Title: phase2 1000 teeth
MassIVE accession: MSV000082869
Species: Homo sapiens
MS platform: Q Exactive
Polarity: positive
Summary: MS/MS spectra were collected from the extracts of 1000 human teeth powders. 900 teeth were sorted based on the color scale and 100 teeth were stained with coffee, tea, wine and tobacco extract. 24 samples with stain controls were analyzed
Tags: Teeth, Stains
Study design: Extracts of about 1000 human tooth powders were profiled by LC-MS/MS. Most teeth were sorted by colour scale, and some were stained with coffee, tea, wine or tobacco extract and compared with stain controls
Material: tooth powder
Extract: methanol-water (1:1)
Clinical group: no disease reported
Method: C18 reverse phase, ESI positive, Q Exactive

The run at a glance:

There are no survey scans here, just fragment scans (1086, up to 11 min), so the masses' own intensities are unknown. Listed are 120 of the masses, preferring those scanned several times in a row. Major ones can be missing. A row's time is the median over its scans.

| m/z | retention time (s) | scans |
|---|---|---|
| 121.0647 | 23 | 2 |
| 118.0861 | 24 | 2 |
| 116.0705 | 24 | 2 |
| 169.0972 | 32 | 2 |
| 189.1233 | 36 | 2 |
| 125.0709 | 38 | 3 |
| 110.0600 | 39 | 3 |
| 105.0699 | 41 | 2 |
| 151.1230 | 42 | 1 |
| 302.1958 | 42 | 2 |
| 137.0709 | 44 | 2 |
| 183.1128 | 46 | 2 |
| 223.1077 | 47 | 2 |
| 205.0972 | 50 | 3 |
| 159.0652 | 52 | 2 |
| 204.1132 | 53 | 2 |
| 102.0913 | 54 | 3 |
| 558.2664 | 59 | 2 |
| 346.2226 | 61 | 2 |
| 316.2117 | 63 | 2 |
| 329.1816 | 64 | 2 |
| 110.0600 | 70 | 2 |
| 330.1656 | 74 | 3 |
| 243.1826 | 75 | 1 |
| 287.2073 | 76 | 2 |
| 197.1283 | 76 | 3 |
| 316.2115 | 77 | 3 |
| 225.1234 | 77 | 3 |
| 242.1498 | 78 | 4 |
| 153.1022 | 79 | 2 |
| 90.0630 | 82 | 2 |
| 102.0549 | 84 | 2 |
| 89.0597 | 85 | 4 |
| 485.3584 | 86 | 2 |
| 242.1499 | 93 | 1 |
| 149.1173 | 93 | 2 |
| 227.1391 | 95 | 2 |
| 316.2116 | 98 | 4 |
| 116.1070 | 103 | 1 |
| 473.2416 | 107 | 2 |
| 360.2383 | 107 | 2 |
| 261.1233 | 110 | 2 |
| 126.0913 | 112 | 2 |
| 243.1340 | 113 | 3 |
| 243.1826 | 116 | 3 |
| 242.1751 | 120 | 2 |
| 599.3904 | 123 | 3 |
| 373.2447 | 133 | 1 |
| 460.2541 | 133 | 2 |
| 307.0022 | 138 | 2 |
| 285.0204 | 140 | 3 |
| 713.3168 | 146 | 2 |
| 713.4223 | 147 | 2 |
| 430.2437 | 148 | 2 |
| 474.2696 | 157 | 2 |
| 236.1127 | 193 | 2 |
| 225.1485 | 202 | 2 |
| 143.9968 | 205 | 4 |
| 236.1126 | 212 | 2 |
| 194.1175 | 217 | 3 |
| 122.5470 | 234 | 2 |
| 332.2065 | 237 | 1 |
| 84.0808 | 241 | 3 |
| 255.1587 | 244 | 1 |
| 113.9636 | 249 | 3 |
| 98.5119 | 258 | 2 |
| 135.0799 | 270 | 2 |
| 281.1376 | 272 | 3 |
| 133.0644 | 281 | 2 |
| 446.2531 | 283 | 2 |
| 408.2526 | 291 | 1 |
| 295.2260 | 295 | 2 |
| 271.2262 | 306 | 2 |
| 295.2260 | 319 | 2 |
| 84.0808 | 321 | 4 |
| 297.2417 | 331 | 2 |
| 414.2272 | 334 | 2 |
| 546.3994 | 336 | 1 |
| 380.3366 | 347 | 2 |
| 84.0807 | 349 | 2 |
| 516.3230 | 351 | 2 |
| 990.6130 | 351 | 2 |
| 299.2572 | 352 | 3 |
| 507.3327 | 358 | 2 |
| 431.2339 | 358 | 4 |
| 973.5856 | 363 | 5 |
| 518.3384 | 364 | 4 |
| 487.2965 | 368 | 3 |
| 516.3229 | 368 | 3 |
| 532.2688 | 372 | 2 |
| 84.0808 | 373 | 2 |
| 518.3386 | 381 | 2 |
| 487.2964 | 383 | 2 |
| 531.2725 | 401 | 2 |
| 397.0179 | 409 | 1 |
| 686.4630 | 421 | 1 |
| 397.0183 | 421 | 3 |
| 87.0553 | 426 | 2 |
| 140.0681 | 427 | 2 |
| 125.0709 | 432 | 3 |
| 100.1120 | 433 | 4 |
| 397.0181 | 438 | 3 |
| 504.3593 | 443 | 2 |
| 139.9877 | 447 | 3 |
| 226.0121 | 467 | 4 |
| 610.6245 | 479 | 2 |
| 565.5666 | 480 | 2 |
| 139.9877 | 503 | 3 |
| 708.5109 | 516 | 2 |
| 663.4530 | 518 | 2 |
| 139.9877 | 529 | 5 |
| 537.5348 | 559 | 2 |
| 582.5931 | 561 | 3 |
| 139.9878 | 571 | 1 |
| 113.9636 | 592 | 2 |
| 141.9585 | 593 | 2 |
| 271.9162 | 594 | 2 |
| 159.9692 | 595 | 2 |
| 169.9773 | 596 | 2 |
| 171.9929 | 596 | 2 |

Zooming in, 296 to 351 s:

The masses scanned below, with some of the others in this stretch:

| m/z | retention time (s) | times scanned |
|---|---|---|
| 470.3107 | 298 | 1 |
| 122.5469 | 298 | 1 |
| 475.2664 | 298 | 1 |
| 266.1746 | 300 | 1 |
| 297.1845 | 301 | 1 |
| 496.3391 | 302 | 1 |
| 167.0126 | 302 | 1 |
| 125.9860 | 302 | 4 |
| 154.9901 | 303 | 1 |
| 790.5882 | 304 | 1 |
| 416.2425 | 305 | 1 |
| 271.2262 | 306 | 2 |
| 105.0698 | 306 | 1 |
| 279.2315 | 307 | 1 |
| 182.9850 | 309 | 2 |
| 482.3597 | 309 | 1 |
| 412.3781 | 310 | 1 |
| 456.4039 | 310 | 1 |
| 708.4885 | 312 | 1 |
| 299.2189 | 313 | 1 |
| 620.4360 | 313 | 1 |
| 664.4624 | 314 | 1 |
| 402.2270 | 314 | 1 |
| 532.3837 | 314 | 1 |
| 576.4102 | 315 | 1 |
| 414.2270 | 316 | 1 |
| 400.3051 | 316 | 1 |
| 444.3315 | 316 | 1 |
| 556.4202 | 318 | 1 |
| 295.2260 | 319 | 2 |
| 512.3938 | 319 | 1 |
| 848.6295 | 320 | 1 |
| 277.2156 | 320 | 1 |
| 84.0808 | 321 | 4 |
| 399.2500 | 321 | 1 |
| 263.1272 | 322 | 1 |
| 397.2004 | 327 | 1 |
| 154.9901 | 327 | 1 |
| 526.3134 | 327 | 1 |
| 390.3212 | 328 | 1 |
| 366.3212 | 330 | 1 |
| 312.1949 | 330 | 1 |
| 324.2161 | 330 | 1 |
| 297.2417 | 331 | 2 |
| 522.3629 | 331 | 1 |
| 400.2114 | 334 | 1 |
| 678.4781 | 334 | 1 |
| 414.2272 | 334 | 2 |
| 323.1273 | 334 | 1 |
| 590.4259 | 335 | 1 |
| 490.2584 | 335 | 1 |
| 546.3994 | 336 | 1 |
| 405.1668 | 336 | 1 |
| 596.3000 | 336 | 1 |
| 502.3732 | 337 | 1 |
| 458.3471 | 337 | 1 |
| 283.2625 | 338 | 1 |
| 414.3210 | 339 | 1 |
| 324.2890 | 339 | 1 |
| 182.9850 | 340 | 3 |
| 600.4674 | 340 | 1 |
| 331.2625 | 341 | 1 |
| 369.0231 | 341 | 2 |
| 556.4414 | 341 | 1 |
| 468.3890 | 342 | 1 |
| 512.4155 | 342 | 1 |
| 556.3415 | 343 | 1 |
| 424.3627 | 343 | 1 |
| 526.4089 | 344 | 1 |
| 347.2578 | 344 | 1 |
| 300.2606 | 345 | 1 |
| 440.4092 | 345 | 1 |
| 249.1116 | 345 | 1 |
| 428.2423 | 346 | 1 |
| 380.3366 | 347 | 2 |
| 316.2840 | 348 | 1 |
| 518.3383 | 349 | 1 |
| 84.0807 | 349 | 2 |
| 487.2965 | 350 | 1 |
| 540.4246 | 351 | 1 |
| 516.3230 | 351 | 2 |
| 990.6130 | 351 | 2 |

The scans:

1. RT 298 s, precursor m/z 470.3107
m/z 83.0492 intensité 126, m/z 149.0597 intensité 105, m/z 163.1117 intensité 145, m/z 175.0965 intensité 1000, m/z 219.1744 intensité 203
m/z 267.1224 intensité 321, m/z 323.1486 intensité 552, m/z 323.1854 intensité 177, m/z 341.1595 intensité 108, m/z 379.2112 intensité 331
C25H44NO7+; most likely C25H40O7 as [M+NH4]+. No structure assigned.
Structure candidates for C25H40O7 [M+NH4]+, most likely first: CCC(=O)OCC(CO)(CO)COC(=O)CCc1cc(C(C)(C)C)c(O)c(C(C)(C)C)c1 (in silico) (0.20); other (0.80)
Assigned peaks: 83.0492 C5H7O+; 149.0597 C9H9O2+; 163.1117 C11H15O+; 175.0965 C8H15O4+; 219.1744 C15H23O+; 267.1224 C14H19O5+; 323.1854 C18H27O5+; 341.1595 C17H25O7+

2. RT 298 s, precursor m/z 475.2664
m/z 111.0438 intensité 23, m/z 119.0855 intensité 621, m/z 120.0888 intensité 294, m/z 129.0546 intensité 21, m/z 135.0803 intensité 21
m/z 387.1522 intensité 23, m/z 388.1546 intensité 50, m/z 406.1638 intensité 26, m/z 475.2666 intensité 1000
Comes out with scan 1, and the two masses fit one molecule, C25H40O7, as [M+NH4]+ there and [M+Na]+ here. That would make the ion C25H40NaO7+.
Assigned peaks: 119.0855 C9H11+; 475.2666 precursor

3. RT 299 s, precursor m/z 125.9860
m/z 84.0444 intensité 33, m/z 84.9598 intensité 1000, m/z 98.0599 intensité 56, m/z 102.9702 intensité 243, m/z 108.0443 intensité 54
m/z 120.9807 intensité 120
Likely calcium adduct ion: CaC3H4NO2+.

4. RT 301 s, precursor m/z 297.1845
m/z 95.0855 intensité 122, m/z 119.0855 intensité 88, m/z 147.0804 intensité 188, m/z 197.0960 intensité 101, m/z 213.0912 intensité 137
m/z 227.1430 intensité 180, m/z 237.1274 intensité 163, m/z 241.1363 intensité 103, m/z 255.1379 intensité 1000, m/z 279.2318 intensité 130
Neutral losses: C3H6 to 255.1379. Ranked ion formulas (unconfirmed): C20H25O2+ 0.80. Assuming C20H25O2+: assigned product ions: 255.1379 C17H19O2+, 237.1274 C17H17O+, 227.1430 C16H19O+, 213.0912 C14H13O2+, 197.0960 C14H13O+, 147.0804 C10H11O+, 119.0855 C9H11+, 95.0855 C7H11+. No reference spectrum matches.

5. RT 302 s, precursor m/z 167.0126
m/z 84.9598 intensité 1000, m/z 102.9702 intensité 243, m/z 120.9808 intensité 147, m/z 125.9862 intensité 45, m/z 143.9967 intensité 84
Likely inorganic or metal-containing ion.

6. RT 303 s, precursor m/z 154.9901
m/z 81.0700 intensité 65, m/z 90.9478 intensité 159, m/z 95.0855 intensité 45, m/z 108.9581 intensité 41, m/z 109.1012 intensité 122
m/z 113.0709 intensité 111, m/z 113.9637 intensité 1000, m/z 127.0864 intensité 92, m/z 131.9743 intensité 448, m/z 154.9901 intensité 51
Likely inorganic or metal-containing ion.

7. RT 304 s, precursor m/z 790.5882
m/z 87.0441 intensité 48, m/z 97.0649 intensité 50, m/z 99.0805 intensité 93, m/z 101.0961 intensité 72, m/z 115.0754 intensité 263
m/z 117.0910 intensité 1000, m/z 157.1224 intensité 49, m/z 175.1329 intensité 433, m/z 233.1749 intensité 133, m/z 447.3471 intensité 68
Likely CC(O)COC(C)COC(C)COC(C)COC(C)COC(C)COC(C)COC(C)COC(C)COC(C)COC(C)COC(C)COC(C)CO (C39H80O14, [M+NH4]+). Likely class: Organooxygen compounds.
Structure candidates for C39H80O14 [M+NH4]+, most likely first: CC(O)COC(C)COC(C)COC(C)COC(C)COC(C)COC(C)COC(C)COC(C)COC(C)COC(C)COC(C)COC(C)CO (0.76); other (0.24)
Assigned peaks: 87.0441 C4H7O2+; 97.0649 C6H9O+; 99.0805 C6H11O+; 101.0961 C6H13O+; 115.0754 C6H11O2+; 117.0910 C6H13O2+; 157.1224 C9H17O2+; 175.1329 C9H19O3+; 233.1749 C12H25O4+

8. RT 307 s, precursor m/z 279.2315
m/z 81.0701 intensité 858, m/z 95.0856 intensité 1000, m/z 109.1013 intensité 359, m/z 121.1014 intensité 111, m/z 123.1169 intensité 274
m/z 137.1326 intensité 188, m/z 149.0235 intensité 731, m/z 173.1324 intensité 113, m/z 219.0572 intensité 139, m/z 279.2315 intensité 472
The ion is C18H31O2+. Likely class: Fatty Acyls.
Assigned peaks: 81.0701 C6H9+; 95.0856 C7H11+; 109.1013 C8H13+; 121.1014 C9H13+; 123.1169 C9H15+; 137.1326 C10H17+; 279.2315 precursor

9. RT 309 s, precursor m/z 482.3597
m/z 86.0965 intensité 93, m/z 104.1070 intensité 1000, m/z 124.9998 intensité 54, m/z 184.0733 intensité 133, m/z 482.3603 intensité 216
Likely the lipid LPC O-16:0 (C24H52NO6P, [M+H]+).
Assigned peaks: 86.0965 C5H12N+; 104.1070 C5H14NO+; 124.9998 C2H6O4P+; 184.0733 C5H15NO4P+; 482.3603 precursor

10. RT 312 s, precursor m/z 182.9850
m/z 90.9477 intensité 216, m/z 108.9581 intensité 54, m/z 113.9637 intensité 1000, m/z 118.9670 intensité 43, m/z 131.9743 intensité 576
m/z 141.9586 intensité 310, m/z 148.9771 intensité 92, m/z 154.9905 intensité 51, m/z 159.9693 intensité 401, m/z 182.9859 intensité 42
Likely inorganic or metal-containing ion.

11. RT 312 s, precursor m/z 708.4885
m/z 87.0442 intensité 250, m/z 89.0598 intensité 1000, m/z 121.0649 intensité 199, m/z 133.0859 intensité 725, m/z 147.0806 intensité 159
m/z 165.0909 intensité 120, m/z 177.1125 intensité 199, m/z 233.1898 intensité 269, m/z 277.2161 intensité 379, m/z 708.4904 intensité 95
Tentatively Octoxynol-11, CC(C)(C)CC(C)(C)c1ccc(OCCOCCOCCOCCOCCOCCOCCOCCOCCOCCOCCO)cc1 (C36H66O12, [M+NH4]+).
Structure candidates for C36H66O12 [M+NH4]+, most likely first: Octoxynol-11, CC(C)(C)CC(C)(C)c1ccc(OCCOCCOCCOCCOCCOCCOCCOCCOCCOCCOCCO)cc1 (0.58); CCCCCCCCc1ccc(OCCOCCOCCOCCOCCOCCOCCOCCOCCOCCOCCO)cc1 (0.08); other (0.34)
Assigned peaks: 87.0442 C4H7O2+; 89.0598 C4H9O2+; 121.0649 C8H9O+; 133.0859 C6H13O3+; 147.0806 C10H11O+; 165.0909 C10H13O2+; 177.1125 C8H17O4+; 233.1898 C16H25O+; 277.2161 C18H29O2+; 708.4904 precursor

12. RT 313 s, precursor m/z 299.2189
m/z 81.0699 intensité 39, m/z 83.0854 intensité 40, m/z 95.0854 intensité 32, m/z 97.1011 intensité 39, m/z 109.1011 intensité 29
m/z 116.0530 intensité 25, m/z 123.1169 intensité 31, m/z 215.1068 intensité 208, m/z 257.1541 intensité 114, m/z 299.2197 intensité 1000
Low-mass fragments fit 97.1011 C7H13+, 95.0854 C7H11+, 83.0854 C6H11+, 81.0699 C6H9+. No formula scored well. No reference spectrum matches.

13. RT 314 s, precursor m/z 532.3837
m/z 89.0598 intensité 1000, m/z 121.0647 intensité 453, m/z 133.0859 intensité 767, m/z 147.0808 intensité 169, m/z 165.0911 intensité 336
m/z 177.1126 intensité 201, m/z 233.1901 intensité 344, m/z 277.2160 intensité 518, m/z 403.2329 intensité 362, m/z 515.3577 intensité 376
Likely CC(C)(C)CC(C)(C)c1ccc(OCCOCCOCCOCCOCCOCCOCCO)cc1 (C28H50O8, [M+NH4]+). Likely class: Benzene and substituted derivatives.
Structure candidates for C28H50O8 [M+NH4]+, most likely first: CC(C)(C)CC(C)(C)c1ccc(OCCOCCOCCOCCOCCOCCOCCO)cc1 (0.78); other (0.22)
Assigned peaks: 121.0647 C8H9O+; 147.0808 C10H11O+; 165.0911 C10H13O2+; 233.1901 C16H25O+ (*CCOc1ccc(C(C)(C)CC(C)(C)C)cc1); 277.2160 C18H29O2+ (*CCOCCOc1ccc(C(C)(C)CC(C)(C)C)cc1); 403.2329 C20H35O8+ (*c1ccc(OCCOCCOCCOCCOCCOCCOCCO)cc1); 515.3577 C28H51O8+

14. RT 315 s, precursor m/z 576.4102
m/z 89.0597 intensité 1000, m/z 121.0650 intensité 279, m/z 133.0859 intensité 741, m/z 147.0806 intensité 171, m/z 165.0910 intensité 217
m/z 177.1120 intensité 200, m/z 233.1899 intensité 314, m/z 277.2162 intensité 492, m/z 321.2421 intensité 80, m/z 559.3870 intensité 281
Tentatively Anapoe-X-114, CC(C)(C)CC(C)(C)c1ccc(OCCOCCOCCOCCOCCOCCOCCOCCO)cc1 (C30H54O9, [M+NH4]+).
Structure candidates for C30H54O9 [M+NH4]+, most likely first: Anapoe-X-114, CC(C)(C)CC(C)(C)c1ccc(OCCOCCOCCOCCOCCOCCOCCOCCO)cc1 (0.52); CCCCCCCCc1ccc(OCCOCCOCCOCCOCCOCCOCCOCCO)cc1 (0.11); other (0.37)
Assigned peaks: 89.0597 C4H9O2+; 121.0650 C8H9O+; 133.0859 C6H13O3+; 147.0806 C10H11O+; 165.0910 C10H13O2+; 177.1120 C8H17O4+; 233.1899 C16H25O+; 277.2162 C18H29O2+

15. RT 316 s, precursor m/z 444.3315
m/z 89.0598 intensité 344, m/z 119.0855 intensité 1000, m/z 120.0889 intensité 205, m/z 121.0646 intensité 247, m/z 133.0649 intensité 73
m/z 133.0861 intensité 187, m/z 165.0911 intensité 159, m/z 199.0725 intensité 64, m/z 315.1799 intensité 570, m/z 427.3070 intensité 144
Likely CC(C)(C)CC(C)(C)c1ccc(OCCOCCOCCOCCOCCO)cc1 (C24H42O6, [M+NH4]+). Likely class: Benzene and substituted derivatives.
Structure candidates for C24H42O6 [M+NH4]+, most likely first: CC(C)(C)CC(C)(C)c1ccc(OCCOCCOCCOCCOCCO)cc1 (0.73); other (0.27)
Assigned peaks: 119.0855 C9H11+; 121.0646 C8H9O+; 133.0649 C9H9O+; 165.0911 C10H13O2+; 315.1799 C16H27O6+ (*c1ccc(OCCOCCOCCOCCOCCO)cc1); 427.3070 C24H43O6+

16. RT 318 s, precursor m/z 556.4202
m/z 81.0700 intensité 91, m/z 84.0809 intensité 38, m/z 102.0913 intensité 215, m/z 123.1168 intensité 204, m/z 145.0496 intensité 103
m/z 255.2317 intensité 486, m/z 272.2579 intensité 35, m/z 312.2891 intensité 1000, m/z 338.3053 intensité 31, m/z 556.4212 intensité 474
C31H58NO7+; most likely C31H57NO7 as [M+H]+. No structure assigned.
Structure candidates for C31H57NO7 [M+H]+, most likely first: CCCCCCCCCCCCCC(=O)OCCN1C(C)(C)CC(OC(=O)CCC(=O)OCCO)CC1(C)C (in silico) (0.18); other (0.82)
Assigned peaks: 81.0700 C6H9+; 102.0913 C5H12NO+; 123.1168 C9H15+; 145.0496 C6H9O4+; 255.2317 C16H31O2+; 312.2891 C19H38NO2+; 556.4212 precursor

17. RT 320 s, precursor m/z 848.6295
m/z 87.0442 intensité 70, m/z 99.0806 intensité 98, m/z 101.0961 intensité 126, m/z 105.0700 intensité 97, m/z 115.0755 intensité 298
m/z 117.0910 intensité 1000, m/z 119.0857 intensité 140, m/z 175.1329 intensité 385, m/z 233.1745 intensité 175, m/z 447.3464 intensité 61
Likely CC(O)COC(C)COC(C)COC(C)COC(C)COC(C)COC(C)COC(C)COC(C)COC(C)COC(C)COC(C)COC(C)COC(C)CO (C42H86O15, [M+NH4]+).
Structure candidates for C42H86O15 [M+NH4]+, most likely first: CC(O)COC(C)COC(C)COC(C)COC(C)COC(C)COC(C)COC(C)COC(C)COC(C)COC(C)COC(C)COC(C)COC(C)CO (0.77); other (0.23)
Assigned peaks: 87.0442 C4H7O2+; 99.0806 C6H11O+; 101.0961 C6H13O+; 105.0700 C8H9+; 115.0755 C6H11O2+; 117.0910 C6H13O2+; 119.0857 C9H11+; 175.1329 C9H19O3+; 233.1745 C12H25O4+; 447.3464 C28H47O4+

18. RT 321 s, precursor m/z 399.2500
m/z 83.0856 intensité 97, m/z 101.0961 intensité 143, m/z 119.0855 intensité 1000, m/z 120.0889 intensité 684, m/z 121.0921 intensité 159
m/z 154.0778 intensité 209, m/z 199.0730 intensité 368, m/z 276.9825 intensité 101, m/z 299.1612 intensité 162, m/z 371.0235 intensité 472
Likely Tri(butoxyethyl)phosphate, CCCCOCCOP(=O)(OCCOCCCC)OCCOCCCC (C18H39O7P, [M+H]+).
Structure candidates for C18H39O7P [M+H]+, most likely first: Tri(butoxyethyl)phosphate, CCCCOCCOP(=O)(OCCOCCCC)OCCOCCCC (0.79); other (0.21)
Assigned peaks: 83.0856 C6H11+; 101.0961 C6H13O+ (*CCOCCCC); 119.0855 C9H11+; 154.0778 C12H10+•; 199.0730 C6H16O5P+; 299.1612 C12H28O6P+ (*OP(=O)(OCCOCCCC)OCCOCCCC)

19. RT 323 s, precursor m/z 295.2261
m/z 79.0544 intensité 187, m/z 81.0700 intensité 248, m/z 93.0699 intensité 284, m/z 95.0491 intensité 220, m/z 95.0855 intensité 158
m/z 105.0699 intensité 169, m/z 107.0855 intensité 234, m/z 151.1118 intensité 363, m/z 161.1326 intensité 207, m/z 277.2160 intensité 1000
Tentatively the lipid FA 18:3;O (C18H30O3, [M+H]+).
Assigned peaks: 79.0544 C6H7+; 81.0700 C6H9+; 93.0699 C7H9+; 95.0491 C6H7O+; 95.0855 C7H11+; 105.0699 C8H9+; 107.0855 C8H11+; 151.1118 C10H15O+; 161.1326 C12H17+; 277.2160 C18H29O2+

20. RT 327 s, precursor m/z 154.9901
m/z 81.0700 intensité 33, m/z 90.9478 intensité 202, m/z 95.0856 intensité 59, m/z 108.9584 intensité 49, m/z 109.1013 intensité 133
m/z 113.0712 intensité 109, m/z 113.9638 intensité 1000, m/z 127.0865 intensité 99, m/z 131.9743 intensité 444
Likely inorganic or metal-containing ion.

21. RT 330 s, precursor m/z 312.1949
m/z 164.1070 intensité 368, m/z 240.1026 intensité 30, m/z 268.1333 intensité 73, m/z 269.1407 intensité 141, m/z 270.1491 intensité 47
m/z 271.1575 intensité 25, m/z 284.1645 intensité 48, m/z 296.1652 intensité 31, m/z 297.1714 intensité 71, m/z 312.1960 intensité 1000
Tentatively CC1=CC(=O)C(C(C)C)=CC1=Nc1cc(C(C)C)c(O)cc1C or a related isomer (C20H25NO2, [M+H]+).
Structure candidates for C20H25NO2 [M+H]+, most likely first: CC1=CC(=O)C(C(C)C)=CC1=Nc1cc(C(C)C)c(O)cc1C (0.41); other (0.59)
Assigned peaks: 164.1070 C10H14NO+; 240.1026 C15H14NO2+; 268.1333 C17H18NO2+; 269.1407 C17H19NO2+•; 270.1491 C17H20NO2+; 284.1645 C18H22NO2+; 296.1652 C19H22NO2+; 297.1714 C19H23NO2+•; 312.1960 precursor

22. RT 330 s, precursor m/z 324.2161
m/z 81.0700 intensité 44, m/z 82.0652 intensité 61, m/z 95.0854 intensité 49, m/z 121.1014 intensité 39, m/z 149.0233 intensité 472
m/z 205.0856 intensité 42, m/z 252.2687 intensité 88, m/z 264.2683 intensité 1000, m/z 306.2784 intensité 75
Best ion formula, uncertain: C18H30NO4+. Some main peaks are unassigned, so the spectrum may be mixed.

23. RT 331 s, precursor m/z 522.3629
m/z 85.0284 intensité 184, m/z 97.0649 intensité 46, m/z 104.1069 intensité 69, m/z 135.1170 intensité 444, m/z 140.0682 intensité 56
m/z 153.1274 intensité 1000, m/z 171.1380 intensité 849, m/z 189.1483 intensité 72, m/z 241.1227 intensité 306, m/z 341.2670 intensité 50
[M+NH4]+ of C26H48O9; probably Rha-C10-C10, CCCCCCCC(CC(=O)O)OC(=O)CC(CCCCCCC)OC1OC(C)C(O)C(O)C1O or a near isomer.
Assigned peaks: 85.0284 C4H5O2+; 97.0649 C6H9O+; 135.1170 C10H15+; 153.1274 C10H17O+; 171.1380 C10H19O2+; 189.1483 C10H21O3+; 241.1227 C16H17O2+

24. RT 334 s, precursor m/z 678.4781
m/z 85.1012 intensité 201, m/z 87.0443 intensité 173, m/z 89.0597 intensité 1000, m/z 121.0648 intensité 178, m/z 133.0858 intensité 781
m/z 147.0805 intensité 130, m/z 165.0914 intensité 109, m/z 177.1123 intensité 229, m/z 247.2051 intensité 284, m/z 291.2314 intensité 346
Tentatively CCCCCCCCCc1ccc(OCCOCCOCCOCCOCCOCCOCCOCCOCCOCCO)cc1 or a related isomer (C35H64O11, [M+NH4]+). Likely class: Phenol ethers.
Structure candidates for C35H64O11 [M+NH4]+, most likely first: CCCCCCCCCc1ccc(OCCOCCOCCOCCOCCOCCOCCOCCOCCOCCO)cc1 (0.18); CCCCCCC(C)(C)c1ccc(OCCOCCOCCOCCOCCOCCOCCOCCOCCOCCO)cc1 (0.14); CC(C)CC(C)CC(C)c1ccc(OCCOCCOCCOCCOCCOCCOCCOCCOCCOCCO)cc1 (0.06); other (0.62)
Assigned peaks: 85.1012 C6H13+; 87.0443 C4H7O2+; 89.0597 C4H9O2+; 121.0648 C8H9O+; 133.0858 C6H13O3+; 147.0805 C10H11O+; 165.0914 C10H13O2+; 177.1123 C8H17O4+; 247.2051 C17H27O+; 291.2314 C19H31O2+

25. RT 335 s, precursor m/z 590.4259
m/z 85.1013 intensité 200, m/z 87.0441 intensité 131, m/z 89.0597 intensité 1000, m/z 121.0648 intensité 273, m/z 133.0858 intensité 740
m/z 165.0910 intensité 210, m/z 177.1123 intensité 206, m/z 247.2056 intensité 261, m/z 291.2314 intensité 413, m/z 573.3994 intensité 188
Tentatively CCCCCCCCCc1ccc(OCCOCCOCCOCCOCCOCCOCCOCCO)cc1 or a related isomer (C31H56O9, [M+NH4]+). Likely class: Phenol ethers.
Structure candidates for C31H56O9 [M+NH4]+, most likely first: CCCCCCCCCc1ccc(OCCOCCOCCOCCOCCOCCOCCOCCO)cc1 (0.30); CCCCCCC(C)(C)c1ccc(OCCOCCOCCOCCOCCOCCOCCOCCO)cc1 (0.20); other (0.50)
Assigned peaks: 85.1013 C6H13+; 87.0441 C4H7O2+; 121.0648 C8H9O+; 165.0910 C10H13O2+; 247.2056 C17H27O+; 291.2314 C19H31O2+; 573.3994 C31H57O9+

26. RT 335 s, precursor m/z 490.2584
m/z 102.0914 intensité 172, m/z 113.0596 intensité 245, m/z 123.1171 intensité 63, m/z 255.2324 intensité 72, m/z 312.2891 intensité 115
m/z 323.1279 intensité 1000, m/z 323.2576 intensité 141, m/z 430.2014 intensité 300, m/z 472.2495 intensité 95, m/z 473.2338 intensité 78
Best ion formula, uncertain: C30H36NO5+.
Assigned peaks: 113.0596 C6H9O2+; 123.1171 C9H15+; 323.1279 C20H19O4+; 430.2014 C27H28NO4+; 472.2495 C30H34NO4+; 473.2338 C30H33O5+

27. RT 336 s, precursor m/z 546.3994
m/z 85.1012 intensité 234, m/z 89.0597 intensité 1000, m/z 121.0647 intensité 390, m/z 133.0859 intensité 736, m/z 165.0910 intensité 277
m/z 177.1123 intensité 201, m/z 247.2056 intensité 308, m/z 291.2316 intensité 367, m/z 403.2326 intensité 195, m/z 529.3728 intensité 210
Tentatively CCCCCCCCCc1ccc(OCCOCCOCCOCCOCCOCCOCCO)cc1 or a related isomer (C29H52O8, [M+NH4]+). Likely class: Benzene and substituted derivatives.
Structure candidates for C29H52O8 [M+NH4]+, most likely first: CCCCCCCCCc1ccc(OCCOCCOCCOCCOCCOCCOCCO)cc1 (0.22); CCCCCCC(C)(C)c1ccc(OCCOCCOCCOCCOCCOCCOCCO)cc1 (0.18); other (0.60)
Assigned peaks: 85.1012 C6H13+; 121.0647 C8H9O+; 165.0910 C10H13O2+; 247.2056 C17H27O+; 291.2316 C19H31O2+; 403.2326 C20H35O8+; 529.3728 C29H53O8+

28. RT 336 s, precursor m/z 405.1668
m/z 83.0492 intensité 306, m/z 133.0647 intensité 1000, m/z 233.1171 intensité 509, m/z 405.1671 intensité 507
Best ion formula, uncertain: C23H26NaO5+. A better scan would help confirm this.
Structure candidates for C23H26O5 [M+Na]+, most likely first: COc1ccc(C2CC(=O)c3c(OC)cc(OC)c(CC=C(C)C)c3O2)cc1 (0.13); other (0.87)
Assigned peaks: 83.0492 C5H7O+; 133.0647 C9H9O+; 233.1171 C14H17O3+; 405.1671 precursor

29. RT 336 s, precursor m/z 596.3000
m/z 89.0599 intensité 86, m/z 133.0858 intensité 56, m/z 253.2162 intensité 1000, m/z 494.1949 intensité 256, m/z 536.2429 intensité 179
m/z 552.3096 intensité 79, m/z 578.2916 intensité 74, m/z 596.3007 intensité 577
Ranked ion formulas (unconfirmed): C37H42NO6+ 0.70. Assuming C37H42NO6+: assigned ions: 578.2916 C37H40NO5+, 552.3096 C36H42NO4+, 536.2429 C34H34NO5+, 494.1949 C31H28NO5+, 253.2162 C16H29O2+. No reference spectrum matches.

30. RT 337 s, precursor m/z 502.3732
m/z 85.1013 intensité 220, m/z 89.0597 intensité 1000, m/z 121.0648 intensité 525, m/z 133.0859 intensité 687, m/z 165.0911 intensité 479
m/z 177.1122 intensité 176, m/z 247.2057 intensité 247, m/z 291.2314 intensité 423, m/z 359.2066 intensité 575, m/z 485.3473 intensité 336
C27H52NO7+; most likely C27H48O7 as [M+NH4]+. No structure assigned. Likely class: Benzene and substituted derivatives.
Structure candidates for C27H48O7 [M+NH4]+, most likely first: CCCCCCC(C)(C)c1ccc(OCCOCCOCCOCCOCCOCCO)cc1 (0.21); CCCCCCCCCc1ccc(OCCOCCOCCOCCOCCOCCO)cc1 (0.14); other (0.65)
Assigned peaks: 85.1013 C6H13+; 121.0648 C8H9O+; 165.0911 C10H13O2+; 247.2057 C17H27O+; 359.2066 C18H31O7+; 485.3473 C27H49O7+

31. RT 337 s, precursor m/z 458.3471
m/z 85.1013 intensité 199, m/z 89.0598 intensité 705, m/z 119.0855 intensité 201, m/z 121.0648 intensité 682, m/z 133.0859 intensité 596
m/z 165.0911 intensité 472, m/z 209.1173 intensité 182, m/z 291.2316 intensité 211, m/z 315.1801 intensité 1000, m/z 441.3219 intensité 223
C25H48NO6+; most likely C25H44O6 as [M+NH4]+. No structure assigned. Likely class: Benzene and substituted derivatives.
Structure candidates for C25H44O6 [M+NH4]+, most likely first: CCCCCCC(C)(C)c1ccc(OCCOCCOCCOCCOCCO)cc1 (0.28); CCCCCCCCCc1ccc(OCCOCCOCCOCCOCCO)cc1 (0.14); other (0.58)
Assigned peaks: 85.1013 C6H13+; 119.0855 C9H11+; 121.0648 C8H9O+; 165.0911 C10H13O2+; 209.1173 C12H17O3+; 315.1801 C16H27O6+; 441.3219 C25H45O6+

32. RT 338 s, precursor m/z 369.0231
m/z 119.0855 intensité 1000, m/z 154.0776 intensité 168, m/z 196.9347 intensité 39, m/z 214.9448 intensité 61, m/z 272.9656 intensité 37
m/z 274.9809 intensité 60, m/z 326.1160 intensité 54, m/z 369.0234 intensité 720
Low-mass fragments fit 119.0855 C9H11+. Ranked ion formulas (unconfirmed): C18H14BrN2O2+ 0.41. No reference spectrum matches.

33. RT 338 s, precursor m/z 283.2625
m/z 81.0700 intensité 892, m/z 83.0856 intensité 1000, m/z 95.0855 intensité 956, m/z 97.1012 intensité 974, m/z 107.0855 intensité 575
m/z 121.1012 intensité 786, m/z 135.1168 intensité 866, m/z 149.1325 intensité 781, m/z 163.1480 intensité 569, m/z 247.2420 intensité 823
C18H35O2+; most likely C18H34O2 as [M+H]+. No structure assigned.
Assigned peaks: 81.0700 C6H9+; 83.0856 C6H11+; 95.0855 C7H11+; 97.1012 C7H13+; 107.0855 C8H11+; 121.1012 C9H13+; 135.1168 C10H15+; 149.1325 C11H17+; 247.2420 C18H31+

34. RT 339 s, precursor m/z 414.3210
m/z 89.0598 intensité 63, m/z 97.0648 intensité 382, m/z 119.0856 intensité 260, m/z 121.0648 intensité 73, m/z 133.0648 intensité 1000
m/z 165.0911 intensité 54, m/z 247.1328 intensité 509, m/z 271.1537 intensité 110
C23H44NO5+; most likely C23H40O5 as [M+NH4]+. No structure assigned. Likely class: Phenol ethers.
Structure candidates for C23H40O5 [M+NH4]+, most likely first: nonoxynol 4, CCCCCCCCCc1ccc(OCCOCCOCCOCCO)cc1 (0.28); CCCCCCC(C)(C)c1ccc(OCCOCCOCCOCCO)cc1 (0.24); other (0.48)
Assigned peaks: 97.0648 C6H9O+; 119.0856 C9H11+; 121.0648 C8H9O+; 133.0648 C9H9O+; 165.0911 C10H13O2+; 271.1537 C14H23O5+

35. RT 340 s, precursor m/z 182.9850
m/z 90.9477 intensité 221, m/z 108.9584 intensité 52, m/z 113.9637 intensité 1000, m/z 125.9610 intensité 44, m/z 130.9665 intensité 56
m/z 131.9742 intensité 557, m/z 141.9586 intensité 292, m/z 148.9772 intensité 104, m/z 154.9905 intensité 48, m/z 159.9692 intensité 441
Likely iron adduct ion: FeC5H7N2O2+.

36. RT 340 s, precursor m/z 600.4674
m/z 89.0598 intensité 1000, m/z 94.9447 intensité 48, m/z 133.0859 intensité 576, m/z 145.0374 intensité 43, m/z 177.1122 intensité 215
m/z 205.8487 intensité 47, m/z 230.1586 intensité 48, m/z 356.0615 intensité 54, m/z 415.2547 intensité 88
[M+NH4]+ of C30H62O10; probably Polidocanol, CCCCCCCCCCCCOCCOCCOCCOCCOCCOCCOCCOCCOCCO or a near isomer. Likely class: Organooxygen compounds.
Assigned peaks: 89.0598 C4H9O2+; 133.0859 C6H13O3+; 177.1122 C8H17O4+; 415.2547 C18H39O10+

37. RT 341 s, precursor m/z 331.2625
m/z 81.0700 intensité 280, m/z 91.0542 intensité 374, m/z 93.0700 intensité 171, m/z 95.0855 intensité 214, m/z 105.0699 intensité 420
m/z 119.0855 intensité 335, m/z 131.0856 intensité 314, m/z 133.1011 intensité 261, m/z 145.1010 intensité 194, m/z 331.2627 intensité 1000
C22H35O2+; most likely C22H34O2 as [M+H]+. No structure assigned. Likely class: Fatty Acyls.
Assigned peaks: 81.0700 C6H9+; 91.0542 C7H7+; 93.0700 C7H9+; 95.0855 C7H11+; 105.0699 C8H9+; 119.0855 C9H11+; 131.0856 C10H11+; 133.1011 C10H13+; 145.1010 C11H13+; 331.2627 precursor

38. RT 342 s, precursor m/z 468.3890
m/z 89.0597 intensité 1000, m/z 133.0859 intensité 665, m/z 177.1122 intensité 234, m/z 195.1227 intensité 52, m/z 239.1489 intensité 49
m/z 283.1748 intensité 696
C24H54NO7+; most likely C24H50O7 as [M+NH4]+. No structure assigned. Likely class: Organooxygen compounds.
Structure candidates for C24H50O7 [M+NH4]+, most likely first: Hexaethylene glycol monododecyl ether, CCCCCCCCCCCCOCCOCCOCCOCCOCCOCCO (0.38); CCCCCCCCCCC(C)OCCOCCOCCOCCOCCOCCO (in silico) (0.05); other (0.57)
Assigned peaks: 195.1227 C8H19O5+; 239.1489 C10H23O6+; 283.1748 C12H27O7+

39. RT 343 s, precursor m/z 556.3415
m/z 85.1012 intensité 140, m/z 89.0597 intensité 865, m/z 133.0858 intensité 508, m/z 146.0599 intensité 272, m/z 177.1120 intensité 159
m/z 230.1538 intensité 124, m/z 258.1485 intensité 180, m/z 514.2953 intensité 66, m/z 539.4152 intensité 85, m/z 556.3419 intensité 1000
Best ion formula, uncertain: C29H51NO7P+. This spectrum alone may not be enough to confirm it.
Assigned peaks: 85.1012 C6H13+; 146.0599 C9H8NO+; 230.1538 C15H20NO+; 258.1485 C16H20NO2+; 556.3419 precursor

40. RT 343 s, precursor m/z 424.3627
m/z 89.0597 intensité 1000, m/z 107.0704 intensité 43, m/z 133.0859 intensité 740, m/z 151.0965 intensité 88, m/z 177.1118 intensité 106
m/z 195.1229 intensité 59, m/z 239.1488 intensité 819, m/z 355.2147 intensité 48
[M+NH4]+ of C22H46O6; probably Laureth-5, CCCCCCCCCCCCOCCOCCOCCOCCOCCO or a near isomer. Likely class: Organooxygen compounds.
Assigned peaks: 107.0704 C4H11O3+; 151.0965 C6H15O4+; 195.1229 C8H19O5+; 239.1488 C10H23O6+

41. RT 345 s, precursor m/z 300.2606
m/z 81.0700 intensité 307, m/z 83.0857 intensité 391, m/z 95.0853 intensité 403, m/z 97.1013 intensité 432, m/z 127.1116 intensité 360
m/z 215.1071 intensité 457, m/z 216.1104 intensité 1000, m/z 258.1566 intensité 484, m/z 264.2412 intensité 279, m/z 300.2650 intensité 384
Best ion formula, uncertain: C18H35O3+. What was isolated is the M+1 isotope of that ion.

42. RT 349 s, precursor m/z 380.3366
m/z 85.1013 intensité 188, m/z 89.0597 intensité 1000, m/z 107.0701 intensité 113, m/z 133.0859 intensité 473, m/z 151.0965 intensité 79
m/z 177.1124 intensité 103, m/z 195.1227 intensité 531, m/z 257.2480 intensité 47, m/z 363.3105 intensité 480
[M+NH4]+ of C20H42O5; probably 3,6,9,12-Tetraoxatetracosan-1-ol, CCCCCCCCCCCCOCCOCCOCCOCCO or a near isomer.
Assigned peaks: 85.1013 C6H13+; 107.0701 C4H11O3+; 151.0965 C6H15O4+; 195.1227 C8H19O5+; 363.3105 C20H43O5+

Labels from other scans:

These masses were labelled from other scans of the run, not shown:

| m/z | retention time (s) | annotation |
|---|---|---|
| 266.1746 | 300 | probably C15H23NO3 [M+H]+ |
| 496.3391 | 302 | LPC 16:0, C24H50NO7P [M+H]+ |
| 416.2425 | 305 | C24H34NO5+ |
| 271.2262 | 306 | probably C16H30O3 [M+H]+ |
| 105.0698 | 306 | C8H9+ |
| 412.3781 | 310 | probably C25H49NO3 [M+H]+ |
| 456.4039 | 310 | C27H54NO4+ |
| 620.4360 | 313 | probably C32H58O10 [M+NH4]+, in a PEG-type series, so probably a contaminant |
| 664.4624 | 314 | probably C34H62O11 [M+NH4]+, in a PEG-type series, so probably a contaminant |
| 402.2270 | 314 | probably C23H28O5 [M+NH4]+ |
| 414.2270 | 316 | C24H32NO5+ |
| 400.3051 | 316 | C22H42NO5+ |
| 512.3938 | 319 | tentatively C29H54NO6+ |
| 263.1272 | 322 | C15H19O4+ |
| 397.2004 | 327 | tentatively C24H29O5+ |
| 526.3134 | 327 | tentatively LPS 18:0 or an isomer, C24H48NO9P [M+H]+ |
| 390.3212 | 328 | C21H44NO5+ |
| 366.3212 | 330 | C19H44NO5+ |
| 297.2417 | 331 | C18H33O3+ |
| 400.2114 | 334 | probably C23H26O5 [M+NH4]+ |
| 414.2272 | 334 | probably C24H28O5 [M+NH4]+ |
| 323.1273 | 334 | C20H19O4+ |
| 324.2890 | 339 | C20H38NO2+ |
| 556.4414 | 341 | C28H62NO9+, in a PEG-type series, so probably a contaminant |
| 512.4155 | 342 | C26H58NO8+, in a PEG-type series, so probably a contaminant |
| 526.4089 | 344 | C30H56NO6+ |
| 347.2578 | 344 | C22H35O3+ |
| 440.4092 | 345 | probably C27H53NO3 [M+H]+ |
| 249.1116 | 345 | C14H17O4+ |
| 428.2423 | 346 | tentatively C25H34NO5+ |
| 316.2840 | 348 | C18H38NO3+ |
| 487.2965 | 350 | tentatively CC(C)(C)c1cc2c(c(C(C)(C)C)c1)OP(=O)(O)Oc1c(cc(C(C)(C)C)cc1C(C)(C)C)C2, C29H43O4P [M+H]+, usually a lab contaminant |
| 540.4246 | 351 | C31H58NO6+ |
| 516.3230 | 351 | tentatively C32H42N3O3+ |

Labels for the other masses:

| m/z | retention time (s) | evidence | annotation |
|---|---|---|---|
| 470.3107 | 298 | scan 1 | probably C25H40O7 [M+NH4]+ |
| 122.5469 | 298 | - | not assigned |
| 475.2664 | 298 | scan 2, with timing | probably [M+Na]+ of the molecule that gives 470.3107 (C25H40O7) |
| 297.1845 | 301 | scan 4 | not assigned |
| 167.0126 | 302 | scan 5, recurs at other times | probably an inorganic or metal-containing ion (perhaps background, or a peak's tail) |
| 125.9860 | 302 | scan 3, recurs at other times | probably a calcium adduct ion (perhaps background, or a peak's tail) |
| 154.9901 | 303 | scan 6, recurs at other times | probably an inorganic or metal-containing ion (perhaps background, or a peak's tail) |
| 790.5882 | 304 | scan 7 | likely CC(O)COC(C)COC(C)COC(C)COC(C)COC(C)COC(C)COC(C)COC(C)COC(C)COC(C)COC(C)COC(C)CO, C39H80O14 [M+NH4]+, usually a lab contaminant |
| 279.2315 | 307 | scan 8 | C18H31O2+ |
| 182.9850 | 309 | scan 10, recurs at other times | probably an inorganic or metal-containing ion (perhaps background, or a peak's tail) |
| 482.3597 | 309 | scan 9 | likely LPC O-16:0, C24H52NO6P [M+H]+ |
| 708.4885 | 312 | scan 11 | tentatively Octoxynol-11, C36H66O12 [M+NH4]+, usually a lab contaminant |
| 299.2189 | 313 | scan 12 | not assigned |
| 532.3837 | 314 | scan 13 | likely CC(C)(C)CC(C)(C)c1ccc(OCCOCCOCCOCCOCCOCCOCCO)cc1, C28H50O8 [M+NH4]+, usually a lab contaminant |
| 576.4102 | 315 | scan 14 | tentatively Anapoe-X-114, C30H54O9 [M+NH4]+, usually a lab contaminant |
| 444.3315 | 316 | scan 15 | likely CC(C)(C)CC(C)(C)c1ccc(OCCOCCOCCOCCOCCO)cc1, C24H42O6 [M+NH4]+, usually a lab contaminant |
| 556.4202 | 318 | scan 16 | probably C31H57NO7 [M+H]+ |
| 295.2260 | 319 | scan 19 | tentatively FA 18:3;O, C18H30O3 [M+H]+ |
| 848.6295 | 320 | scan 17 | likely CC(O)COC(C)COC(C)COC(C)COC(C)COC(C)COC(C)COC(C)COC(C)COC(C)COC(C)COC(C)COC(C)COC(C)CO, C42H86O15 [M+NH4]+, usually a lab contaminant |
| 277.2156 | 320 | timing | probably [M+H-H2O]+ of the molecule that gives 295.2260 (tentatively FA 18:3;O) |
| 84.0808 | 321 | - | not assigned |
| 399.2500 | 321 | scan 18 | likely Tri(butoxyethyl)phosphate, C18H39O7P [M+H]+, usually a lab contaminant |
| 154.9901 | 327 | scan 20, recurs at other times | probably an inorganic or metal-containing ion (perhaps background, or a peak's tail) |
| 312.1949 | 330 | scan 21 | tentatively CC1=CC(=O)C(C(C)C)=CC1=Nc1cc(C(C)C)c(O)cc1C or an isomer, C20H25NO2 [M+H]+ |
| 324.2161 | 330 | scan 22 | tentatively C18H30NO4+ (the spectrum may be mixed) |
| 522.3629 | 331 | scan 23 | likely Rha-C10-C10 or an isomer, C26H48O9 [M+NH4]+ |
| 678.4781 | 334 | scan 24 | tentatively CCCCCCCCCc1ccc(OCCOCCOCCOCCOCCOCCOCCOCCOCCOCCO)cc1 or an isomer, C35H64O11 [M+NH4]+, usually a lab contaminant |
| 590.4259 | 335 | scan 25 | tentatively CCCCCCCCCc1ccc(OCCOCCOCCOCCOCCOCCOCCOCCO)cc1 or an isomer, C31H56O9 [M+NH4]+, usually a lab contaminant |
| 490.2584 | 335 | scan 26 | tentatively C30H36NO5+ |
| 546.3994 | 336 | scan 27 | tentatively CCCCCCCCCc1ccc(OCCOCCOCCOCCOCCOCCOCCO)cc1 or an isomer, C29H52O8 [M+NH4]+, usually a lab contaminant |
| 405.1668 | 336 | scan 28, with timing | probably [M+Na]+ of the molecule that gives 400.2114 (C23H26O5) |
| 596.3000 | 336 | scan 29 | not assigned |
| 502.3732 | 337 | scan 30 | probably C27H48O7 [M+NH4]+, in a PEG-type series, so probably a contaminant |
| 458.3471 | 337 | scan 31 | probably C25H44O6 [M+NH4]+, in a PEG-type series, so probably a contaminant |
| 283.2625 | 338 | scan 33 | probably C18H34O2 [M+H]+ |
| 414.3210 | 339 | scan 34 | probably C23H40O5 [M+NH4]+, in a PEG-type series, so probably a contaminant |
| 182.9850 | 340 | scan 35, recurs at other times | probably an iron adduct ion (perhaps background, or a peak's tail) |
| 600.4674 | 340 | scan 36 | likely Polidocanol or an isomer, C30H62O10 [M+NH4]+, usually a lab contaminant |
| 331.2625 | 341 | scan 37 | probably C22H34O2 [M+H]+ |
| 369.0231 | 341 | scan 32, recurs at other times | not assigned (perhaps background, or a peak's tail) |
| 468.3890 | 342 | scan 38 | probably C24H50O7 [M+NH4]+, in a PEG-type series, so probably a contaminant |
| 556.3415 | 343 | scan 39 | tentatively C29H51NO7P+ |
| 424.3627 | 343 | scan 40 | likely Laureth-5 or an isomer, C22H46O6 [M+NH4]+, usually a lab contaminant |
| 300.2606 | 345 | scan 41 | perhaps an isotope peak of C18H35O3+ |
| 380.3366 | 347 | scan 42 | likely 3,6,9,12-Tetraoxatetracosan-1-ol or an isomer, C20H42O5 [M+NH4]+, usually a lab contaminant |
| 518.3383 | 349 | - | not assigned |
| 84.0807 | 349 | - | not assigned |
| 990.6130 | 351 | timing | probably [2M+NH4]+ of the molecule that gives 487.2965 (C29H43O4P), usually a lab contaminant |

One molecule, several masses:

- At 298 s, 2 masses probably come from one molecule, C25H40O7: 470.3107 [M+NH4]+ and 475.2664 [M+Na]+.
- At 319 s, 2 masses probably come from one molecule, tentatively FA 18:3;O (C18H30O3): 295.2260 [M+H]+ and 277.2156 [M+H-H2O]+.
- At 334 s, 2 masses probably come from one molecule, C23H26O5: 400.2114 [M+NH4]+ and 405.1668 [M+Na]+.
- At 350 s, 2 masses probably come from one molecule, tentatively CC(C)(C)c1cc2c(c(C(C)(C)C)c1)OP(=O)(O)Oc1c(cc(C(C)(C)C)cc1C(C)(C)C)C2 (C29H43O4P), usually a lab contaminant: 487.2965 [M+H]+ and 990.6130 [2M+NH4]+.